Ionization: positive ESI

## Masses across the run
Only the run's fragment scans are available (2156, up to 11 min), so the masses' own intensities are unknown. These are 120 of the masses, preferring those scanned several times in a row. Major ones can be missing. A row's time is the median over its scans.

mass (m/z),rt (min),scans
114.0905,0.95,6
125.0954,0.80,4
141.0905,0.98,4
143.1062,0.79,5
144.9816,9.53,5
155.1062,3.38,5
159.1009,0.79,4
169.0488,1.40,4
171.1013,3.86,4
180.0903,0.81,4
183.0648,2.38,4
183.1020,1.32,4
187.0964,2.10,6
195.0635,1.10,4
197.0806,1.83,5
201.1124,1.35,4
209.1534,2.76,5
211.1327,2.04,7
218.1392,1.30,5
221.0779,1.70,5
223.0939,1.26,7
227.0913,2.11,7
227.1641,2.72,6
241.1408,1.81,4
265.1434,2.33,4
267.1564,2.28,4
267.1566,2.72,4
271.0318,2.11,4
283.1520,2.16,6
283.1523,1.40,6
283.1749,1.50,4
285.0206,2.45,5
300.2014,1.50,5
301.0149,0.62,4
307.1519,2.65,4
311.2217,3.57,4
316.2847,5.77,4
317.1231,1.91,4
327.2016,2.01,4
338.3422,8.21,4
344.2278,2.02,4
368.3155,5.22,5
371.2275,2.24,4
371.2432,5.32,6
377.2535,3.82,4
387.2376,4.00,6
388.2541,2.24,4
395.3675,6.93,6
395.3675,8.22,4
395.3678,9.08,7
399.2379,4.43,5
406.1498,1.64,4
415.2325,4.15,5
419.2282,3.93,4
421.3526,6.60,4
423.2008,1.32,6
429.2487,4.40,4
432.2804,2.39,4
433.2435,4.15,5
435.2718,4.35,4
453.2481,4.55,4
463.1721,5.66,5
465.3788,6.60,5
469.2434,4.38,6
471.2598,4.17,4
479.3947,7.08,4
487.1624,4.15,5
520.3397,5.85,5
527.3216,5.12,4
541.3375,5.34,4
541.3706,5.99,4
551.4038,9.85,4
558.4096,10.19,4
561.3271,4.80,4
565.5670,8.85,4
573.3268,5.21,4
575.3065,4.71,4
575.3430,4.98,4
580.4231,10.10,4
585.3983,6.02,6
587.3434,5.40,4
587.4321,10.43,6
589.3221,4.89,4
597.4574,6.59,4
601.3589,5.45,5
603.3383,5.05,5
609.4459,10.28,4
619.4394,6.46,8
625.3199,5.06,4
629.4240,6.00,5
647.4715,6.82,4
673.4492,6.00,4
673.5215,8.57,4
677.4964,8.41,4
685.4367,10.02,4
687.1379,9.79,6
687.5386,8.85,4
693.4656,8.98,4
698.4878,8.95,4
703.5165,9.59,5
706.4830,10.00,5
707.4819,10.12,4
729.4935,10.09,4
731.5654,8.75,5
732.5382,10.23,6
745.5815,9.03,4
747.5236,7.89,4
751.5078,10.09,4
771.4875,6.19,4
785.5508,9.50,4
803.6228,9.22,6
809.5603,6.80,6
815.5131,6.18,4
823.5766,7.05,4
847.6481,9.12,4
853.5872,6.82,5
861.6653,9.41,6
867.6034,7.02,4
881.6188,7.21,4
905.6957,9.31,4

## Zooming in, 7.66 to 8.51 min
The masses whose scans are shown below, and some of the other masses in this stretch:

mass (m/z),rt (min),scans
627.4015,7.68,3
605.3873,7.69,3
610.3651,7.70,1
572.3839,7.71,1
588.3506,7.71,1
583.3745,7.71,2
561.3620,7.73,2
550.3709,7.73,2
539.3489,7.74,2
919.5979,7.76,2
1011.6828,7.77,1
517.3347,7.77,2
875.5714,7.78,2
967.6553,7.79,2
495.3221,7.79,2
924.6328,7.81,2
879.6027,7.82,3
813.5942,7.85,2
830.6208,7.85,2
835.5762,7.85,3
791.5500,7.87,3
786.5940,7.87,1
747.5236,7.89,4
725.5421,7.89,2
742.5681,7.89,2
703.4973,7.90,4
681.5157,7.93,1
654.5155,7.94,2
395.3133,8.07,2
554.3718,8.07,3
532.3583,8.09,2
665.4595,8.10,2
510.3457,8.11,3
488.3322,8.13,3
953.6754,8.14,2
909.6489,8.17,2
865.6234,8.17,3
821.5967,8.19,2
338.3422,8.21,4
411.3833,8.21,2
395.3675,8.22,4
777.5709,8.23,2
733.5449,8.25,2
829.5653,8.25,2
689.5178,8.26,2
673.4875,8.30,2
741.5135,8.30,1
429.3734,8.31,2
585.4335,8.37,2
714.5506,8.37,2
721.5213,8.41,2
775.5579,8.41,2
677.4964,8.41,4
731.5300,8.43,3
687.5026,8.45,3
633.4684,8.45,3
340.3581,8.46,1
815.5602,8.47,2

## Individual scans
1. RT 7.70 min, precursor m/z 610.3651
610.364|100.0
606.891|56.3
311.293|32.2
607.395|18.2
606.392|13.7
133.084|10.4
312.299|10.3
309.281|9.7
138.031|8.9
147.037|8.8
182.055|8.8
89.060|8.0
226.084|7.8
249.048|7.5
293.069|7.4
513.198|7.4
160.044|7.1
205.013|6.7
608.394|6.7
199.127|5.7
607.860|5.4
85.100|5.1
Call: Fragments with one fitting formula: 89.060 C4H9O2+, 85.100 C6H13+.

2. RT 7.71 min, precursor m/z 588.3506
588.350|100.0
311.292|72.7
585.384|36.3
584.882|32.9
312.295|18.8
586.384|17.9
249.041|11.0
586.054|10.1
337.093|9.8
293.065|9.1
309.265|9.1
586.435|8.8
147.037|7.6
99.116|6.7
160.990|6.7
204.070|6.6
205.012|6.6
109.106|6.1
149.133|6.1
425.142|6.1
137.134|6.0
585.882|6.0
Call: Fragments with one fitting formula: 149.133 C11H17+, 99.116 C7H15+.

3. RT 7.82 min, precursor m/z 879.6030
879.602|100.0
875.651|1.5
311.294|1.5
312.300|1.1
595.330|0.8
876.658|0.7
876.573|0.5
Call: Ion formula probably C44H88NaO15+. Another ion of the same compound would help confirm this.
Assigned peaks:
- 311.294: C20H39O2+
- 595.330: C26H52NaO13+
- 879.602: C44H88NaO15+ (precursor)

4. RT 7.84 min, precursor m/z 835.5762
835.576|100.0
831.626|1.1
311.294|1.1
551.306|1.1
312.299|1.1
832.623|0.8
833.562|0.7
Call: Ion formula probably C42H84NaO14+. Another ion of the same compound would help confirm this.

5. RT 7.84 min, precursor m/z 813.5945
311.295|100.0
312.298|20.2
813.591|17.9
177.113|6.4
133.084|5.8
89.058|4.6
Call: Ion formula probably C42H85O14+. This scan alone may not settle the call.

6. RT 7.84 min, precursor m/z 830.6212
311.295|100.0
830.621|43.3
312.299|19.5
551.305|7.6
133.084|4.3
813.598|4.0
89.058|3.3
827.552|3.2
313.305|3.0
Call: Ion formula probably C42H88NO14+. This scan alone may not settle the call.

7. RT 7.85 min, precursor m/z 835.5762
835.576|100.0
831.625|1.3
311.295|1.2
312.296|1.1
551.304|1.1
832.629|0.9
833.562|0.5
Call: Ion formula probably C42H84NaO14+. Another ion of the same compound would help confirm this.

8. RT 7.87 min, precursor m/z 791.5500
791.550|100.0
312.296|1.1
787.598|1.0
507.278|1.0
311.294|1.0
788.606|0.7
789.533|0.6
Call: Ion formula probably C41H80N2O10P+. This scan alone may not settle the call.

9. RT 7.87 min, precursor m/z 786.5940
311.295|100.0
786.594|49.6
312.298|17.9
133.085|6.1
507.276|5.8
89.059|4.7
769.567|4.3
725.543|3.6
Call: [M+NH4]+ of C40H80O13; a weak lead is CCCCCCCCCCCCCCCCCC(=O)OCCOCCOCCOCCOCCOCCOCCOCCOCCOCCOCCO or something close to it. Class: Fatty Acyls.
Assigned peaks:
- 89.059: C4H9O2+
- 133.085: C6H13O3+
- 311.295: C20H39O2+
- 769.567: C40H81O13+ (loss of NH3)
- 786.594: C40H84NO13+ (precursor)

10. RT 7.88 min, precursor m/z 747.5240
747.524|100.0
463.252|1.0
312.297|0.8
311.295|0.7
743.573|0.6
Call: [M+Na]+ of C38H76O12; a weak lead is CCCCCCCCCCCCCCCCCC(=O)OCCOCCOCCOCCOCCOCCOCCOCCOCCOCCO or something close to it.

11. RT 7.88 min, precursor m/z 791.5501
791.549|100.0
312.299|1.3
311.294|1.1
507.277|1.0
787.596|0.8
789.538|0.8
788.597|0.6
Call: Comes out with scan 9, and the two masses fit one molecule, C40H80O13, as [M+NH4]+ there and [M+Na]+ here. So this ion is probably C40H80NaO13+.

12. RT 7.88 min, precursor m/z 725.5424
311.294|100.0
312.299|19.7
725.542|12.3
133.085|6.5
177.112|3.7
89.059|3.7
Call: Appears at about the same time as scan 10, and together they fit one molecule, C38H76O12, as [M+Na]+ there and [M+H]+ here. [M+H]+ of C38H76O12; a weak lead is CCCCCCCCCCCCCCCCCC(=O)OCCOCCOCCOCCOCCOCCOCCOCCOCCOCCO or something close to it.
Assigned peaks:
- 133.085: C6H13O3+
- 311.294: C20H39O2+
- 725.542: C38H77O12+ (precursor)

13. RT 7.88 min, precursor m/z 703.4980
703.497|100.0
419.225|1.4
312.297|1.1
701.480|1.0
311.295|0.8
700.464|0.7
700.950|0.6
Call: Ion formula C36H72NaO11+; adduct and structure open. This scan alone may not settle the call.

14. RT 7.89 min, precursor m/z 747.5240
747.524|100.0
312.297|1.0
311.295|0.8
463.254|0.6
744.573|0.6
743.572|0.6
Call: Ion formula probably C38H76NaO12+.

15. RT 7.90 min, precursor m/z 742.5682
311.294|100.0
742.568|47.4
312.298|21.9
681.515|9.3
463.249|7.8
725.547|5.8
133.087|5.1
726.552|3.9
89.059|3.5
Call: Appears at about the same time as scan 10, and together they fit one molecule, C38H76O12, as [M+Na]+ there and [M+NH4]+ here. So this ion is probably C38H80NO12+.
Assigned peaks:
- 133.087: C6H13O3+
- 311.294: C20H39O2+
- 681.515: C36H73O11+ (loss of C2H7NO)
- 742.568: C38H80NO12+ (precursor)

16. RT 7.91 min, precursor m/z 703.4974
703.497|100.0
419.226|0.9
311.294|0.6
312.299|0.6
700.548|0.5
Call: Ion formula C36H72NaO11+; adduct and structure open. This scan alone may not settle the call.

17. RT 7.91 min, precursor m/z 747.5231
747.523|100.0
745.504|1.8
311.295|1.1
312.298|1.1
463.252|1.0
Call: Ion formula probably C38H76NaO12+.

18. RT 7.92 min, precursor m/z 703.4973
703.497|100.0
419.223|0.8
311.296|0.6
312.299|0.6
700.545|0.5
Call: [M+Na]+ of C36H72O11; a weak lead is CCCCCCCCCCCCCCCCCC(=O)OCCOCCOCCOCCOCCOCCOCCOCCOCCO or something close to it.

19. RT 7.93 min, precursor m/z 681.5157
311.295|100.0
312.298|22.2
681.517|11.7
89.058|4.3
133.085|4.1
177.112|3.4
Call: Appears at about the same time as scan 18, and together they fit one molecule, C36H72O11, as [M+Na]+ there and [M+H]+ here. [M+H]+ of C36H72O11; a weak lead is CCCCCCCCCCCCCCCCCC(=O)OCCOCCOCCOCCOCCOCCOCCOCCOCCO or something close to it.
Assigned peaks:
- 133.085: C6H13O3+
- 311.295: C20H39O2+
- 681.517: C36H73O11+ (precursor)

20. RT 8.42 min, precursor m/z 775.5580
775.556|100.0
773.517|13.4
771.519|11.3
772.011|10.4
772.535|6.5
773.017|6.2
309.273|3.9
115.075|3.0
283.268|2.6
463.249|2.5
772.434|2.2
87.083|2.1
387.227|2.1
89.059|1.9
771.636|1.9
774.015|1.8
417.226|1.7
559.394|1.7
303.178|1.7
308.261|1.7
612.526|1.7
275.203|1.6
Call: Fragments with one fitting formula: 89.059 C4H9O2+.

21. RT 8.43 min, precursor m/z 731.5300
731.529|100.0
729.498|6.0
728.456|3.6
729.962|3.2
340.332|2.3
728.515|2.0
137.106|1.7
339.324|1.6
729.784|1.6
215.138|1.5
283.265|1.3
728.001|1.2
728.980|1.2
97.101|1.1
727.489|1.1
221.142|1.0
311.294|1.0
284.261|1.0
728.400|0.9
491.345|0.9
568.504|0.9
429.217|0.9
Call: Fragments with one fitting formula: 97.101 C7H13+.

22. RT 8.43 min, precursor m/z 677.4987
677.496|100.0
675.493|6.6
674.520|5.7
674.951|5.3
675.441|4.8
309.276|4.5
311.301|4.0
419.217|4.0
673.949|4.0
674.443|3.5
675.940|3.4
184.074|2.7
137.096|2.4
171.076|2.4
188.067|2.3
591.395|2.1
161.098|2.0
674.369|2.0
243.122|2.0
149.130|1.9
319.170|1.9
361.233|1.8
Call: Fragments with one fitting formula: 171.076 C7H11N2O3+, 137.096 C9H13O+.

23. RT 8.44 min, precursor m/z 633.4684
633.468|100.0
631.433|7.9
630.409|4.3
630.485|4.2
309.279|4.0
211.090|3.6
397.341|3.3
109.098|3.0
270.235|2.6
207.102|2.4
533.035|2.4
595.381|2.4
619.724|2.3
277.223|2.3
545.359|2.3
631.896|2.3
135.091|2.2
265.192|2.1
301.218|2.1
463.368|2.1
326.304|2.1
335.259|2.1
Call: Fragments with one fitting formula: 135.091 C8H11N2+.

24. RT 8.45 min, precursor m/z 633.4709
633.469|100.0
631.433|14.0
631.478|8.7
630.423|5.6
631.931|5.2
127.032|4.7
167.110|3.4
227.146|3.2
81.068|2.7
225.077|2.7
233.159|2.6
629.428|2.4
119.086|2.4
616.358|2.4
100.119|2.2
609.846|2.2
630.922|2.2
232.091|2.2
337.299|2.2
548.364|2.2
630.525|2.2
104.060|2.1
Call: Ion formula probably C38H65O7+. This scan alone may not settle the call.

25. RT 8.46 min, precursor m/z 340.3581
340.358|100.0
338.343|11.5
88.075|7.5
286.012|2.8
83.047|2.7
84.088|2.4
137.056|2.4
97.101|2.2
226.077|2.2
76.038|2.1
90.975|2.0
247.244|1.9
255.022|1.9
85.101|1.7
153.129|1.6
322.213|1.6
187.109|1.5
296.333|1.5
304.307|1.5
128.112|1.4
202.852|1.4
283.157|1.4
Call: Ion formula C22H46NO+; adduct and structure open. This scan alone may not settle the call.

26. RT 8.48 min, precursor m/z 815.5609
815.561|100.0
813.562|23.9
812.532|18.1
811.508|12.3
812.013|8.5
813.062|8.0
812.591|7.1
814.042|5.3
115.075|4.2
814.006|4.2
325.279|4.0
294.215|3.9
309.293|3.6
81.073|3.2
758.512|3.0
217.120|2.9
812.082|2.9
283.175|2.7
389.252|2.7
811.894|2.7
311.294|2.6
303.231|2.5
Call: Ion formula probably C42H82NNaO10P+. What was isolated is the M+1 isotope of that ion.

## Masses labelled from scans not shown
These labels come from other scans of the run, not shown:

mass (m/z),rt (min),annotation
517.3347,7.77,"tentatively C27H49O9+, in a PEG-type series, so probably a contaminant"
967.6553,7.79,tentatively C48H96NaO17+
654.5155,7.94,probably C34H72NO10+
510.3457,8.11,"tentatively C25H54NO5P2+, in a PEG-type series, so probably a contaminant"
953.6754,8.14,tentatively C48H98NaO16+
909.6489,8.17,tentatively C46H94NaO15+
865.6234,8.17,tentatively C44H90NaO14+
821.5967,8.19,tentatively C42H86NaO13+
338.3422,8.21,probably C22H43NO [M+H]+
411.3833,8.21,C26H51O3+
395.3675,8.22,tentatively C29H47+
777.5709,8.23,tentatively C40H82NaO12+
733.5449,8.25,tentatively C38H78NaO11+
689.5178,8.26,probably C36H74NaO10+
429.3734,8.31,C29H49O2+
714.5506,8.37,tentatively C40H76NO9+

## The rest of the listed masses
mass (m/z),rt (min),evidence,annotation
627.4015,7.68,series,"probably an ethoxylated polymer, in a series 44.026 Da apart in neutral mass"
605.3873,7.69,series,"probably an ethoxylated polymer, in a series 44.026 Da apart in neutral mass"
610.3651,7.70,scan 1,unknown
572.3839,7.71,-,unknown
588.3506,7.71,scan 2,unknown
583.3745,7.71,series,"probably an ethoxylated polymer, in a series 44.026 Da apart in neutral mass"
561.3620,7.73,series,"probably an ethoxylated polymer, in a series 44.026 Da apart in neutral mass"
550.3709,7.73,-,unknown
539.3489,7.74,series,"probably an ethoxylated polymer, in a series 44.026 Da apart in neutral mass"
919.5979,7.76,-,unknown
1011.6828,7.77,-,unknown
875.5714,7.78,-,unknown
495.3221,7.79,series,"probably an ethoxylated polymer, in a series 44.026 Da apart in neutral mass"
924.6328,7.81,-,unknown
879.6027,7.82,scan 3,tentatively C44H88NaO15+
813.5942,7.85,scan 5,tentatively C42H85O14+
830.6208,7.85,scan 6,tentatively C42H88NO14+
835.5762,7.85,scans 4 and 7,tentatively C42H84NaO14+
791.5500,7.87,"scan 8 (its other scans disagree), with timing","tentatively C41H80N2O10P+, though it may just be [M+Na]+ of the molecule that gives 786.5940 (C40H80O13), usually a lab contaminant"
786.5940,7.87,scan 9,"tentatively CCCCCCCCCCCCCCCCCC(=O)OCCOCCOCCOCCOCCOCCOCCOCCOCCOCCOCCO or an isomer, C40H80O13 [M+NH4]+, usually a lab contaminant"
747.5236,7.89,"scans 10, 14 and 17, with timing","probably [M+Na]+ of the molecule that gives 725.5421 (C38H76O12), usually a lab contaminant"
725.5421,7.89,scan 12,"tentatively CCCCCCCCCCCCCCCCCC(=O)OCCOCCOCCOCCOCCOCCOCCOCCOCCOCCO or an isomer, C38H76O12 [M+H]+, usually a lab contaminant"
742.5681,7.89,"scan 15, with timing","probably [M+NH4]+ of the molecule that gives 725.5421 (C38H76O12), usually a lab contaminant"
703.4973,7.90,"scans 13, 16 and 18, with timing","probably [M+Na]+ of the molecule that gives 681.5157 (C36H72O11), usually a lab contaminant"
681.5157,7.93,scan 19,"tentatively CCCCCCCCCCCCCCCCCC(=O)OCCOCCOCCOCCOCCOCCOCCOCCOCCO or an isomer, C36H72O11 [M+H]+, usually a lab contaminant"
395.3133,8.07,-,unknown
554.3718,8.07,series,"probably an ethoxylated polymer, in a series 44.026 Da apart in neutral mass"
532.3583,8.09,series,"probably an ethoxylated polymer, in a series 44.026 Da apart in neutral mass"
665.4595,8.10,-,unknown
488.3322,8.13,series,"probably an ethoxylated polymer, in a series 44.026 Da apart in neutral mass"
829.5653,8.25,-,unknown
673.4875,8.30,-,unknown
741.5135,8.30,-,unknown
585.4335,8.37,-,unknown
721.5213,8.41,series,"probably an ethoxylated polymer, in a series 44.026 Da apart in neutral mass"
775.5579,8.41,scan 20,unknown
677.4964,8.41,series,"probably an ethoxylated polymer, in a series 44.026 Da apart in neutral mass"
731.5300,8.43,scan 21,unknown
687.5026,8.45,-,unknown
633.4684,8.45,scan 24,"tentatively C38H65O7+, in a PEG-type series, so probably a contaminant"
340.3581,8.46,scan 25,probably C22H46NO+
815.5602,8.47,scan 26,perhaps an isotope peak of C42H82NNaO10P+

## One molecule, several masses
- At 7.89 min, 3 masses probably come from one molecule, tentatively CCCCCCCCCCCCCCCCCC(=O)OCCOCCOCCOCCOCCOCCOCCOCCOCCOCCO or an isomer (C38H76O12), usually a lab contaminant: 725.5421 [M+H]+, 747.5236 [M+Na]+ and 742.5681 [M+NH4]+.
- At 7.93 min, 2 masses probably come from one molecule, tentatively CCCCCCCCCCCCCCCCCC(=O)OCCOCCOCCOCCOCCOCCOCCOCCOCCO or an isomer (C36H72O11), usually a lab contaminant: 681.5157 [M+H]+ and 703.4973 [M+Na]+.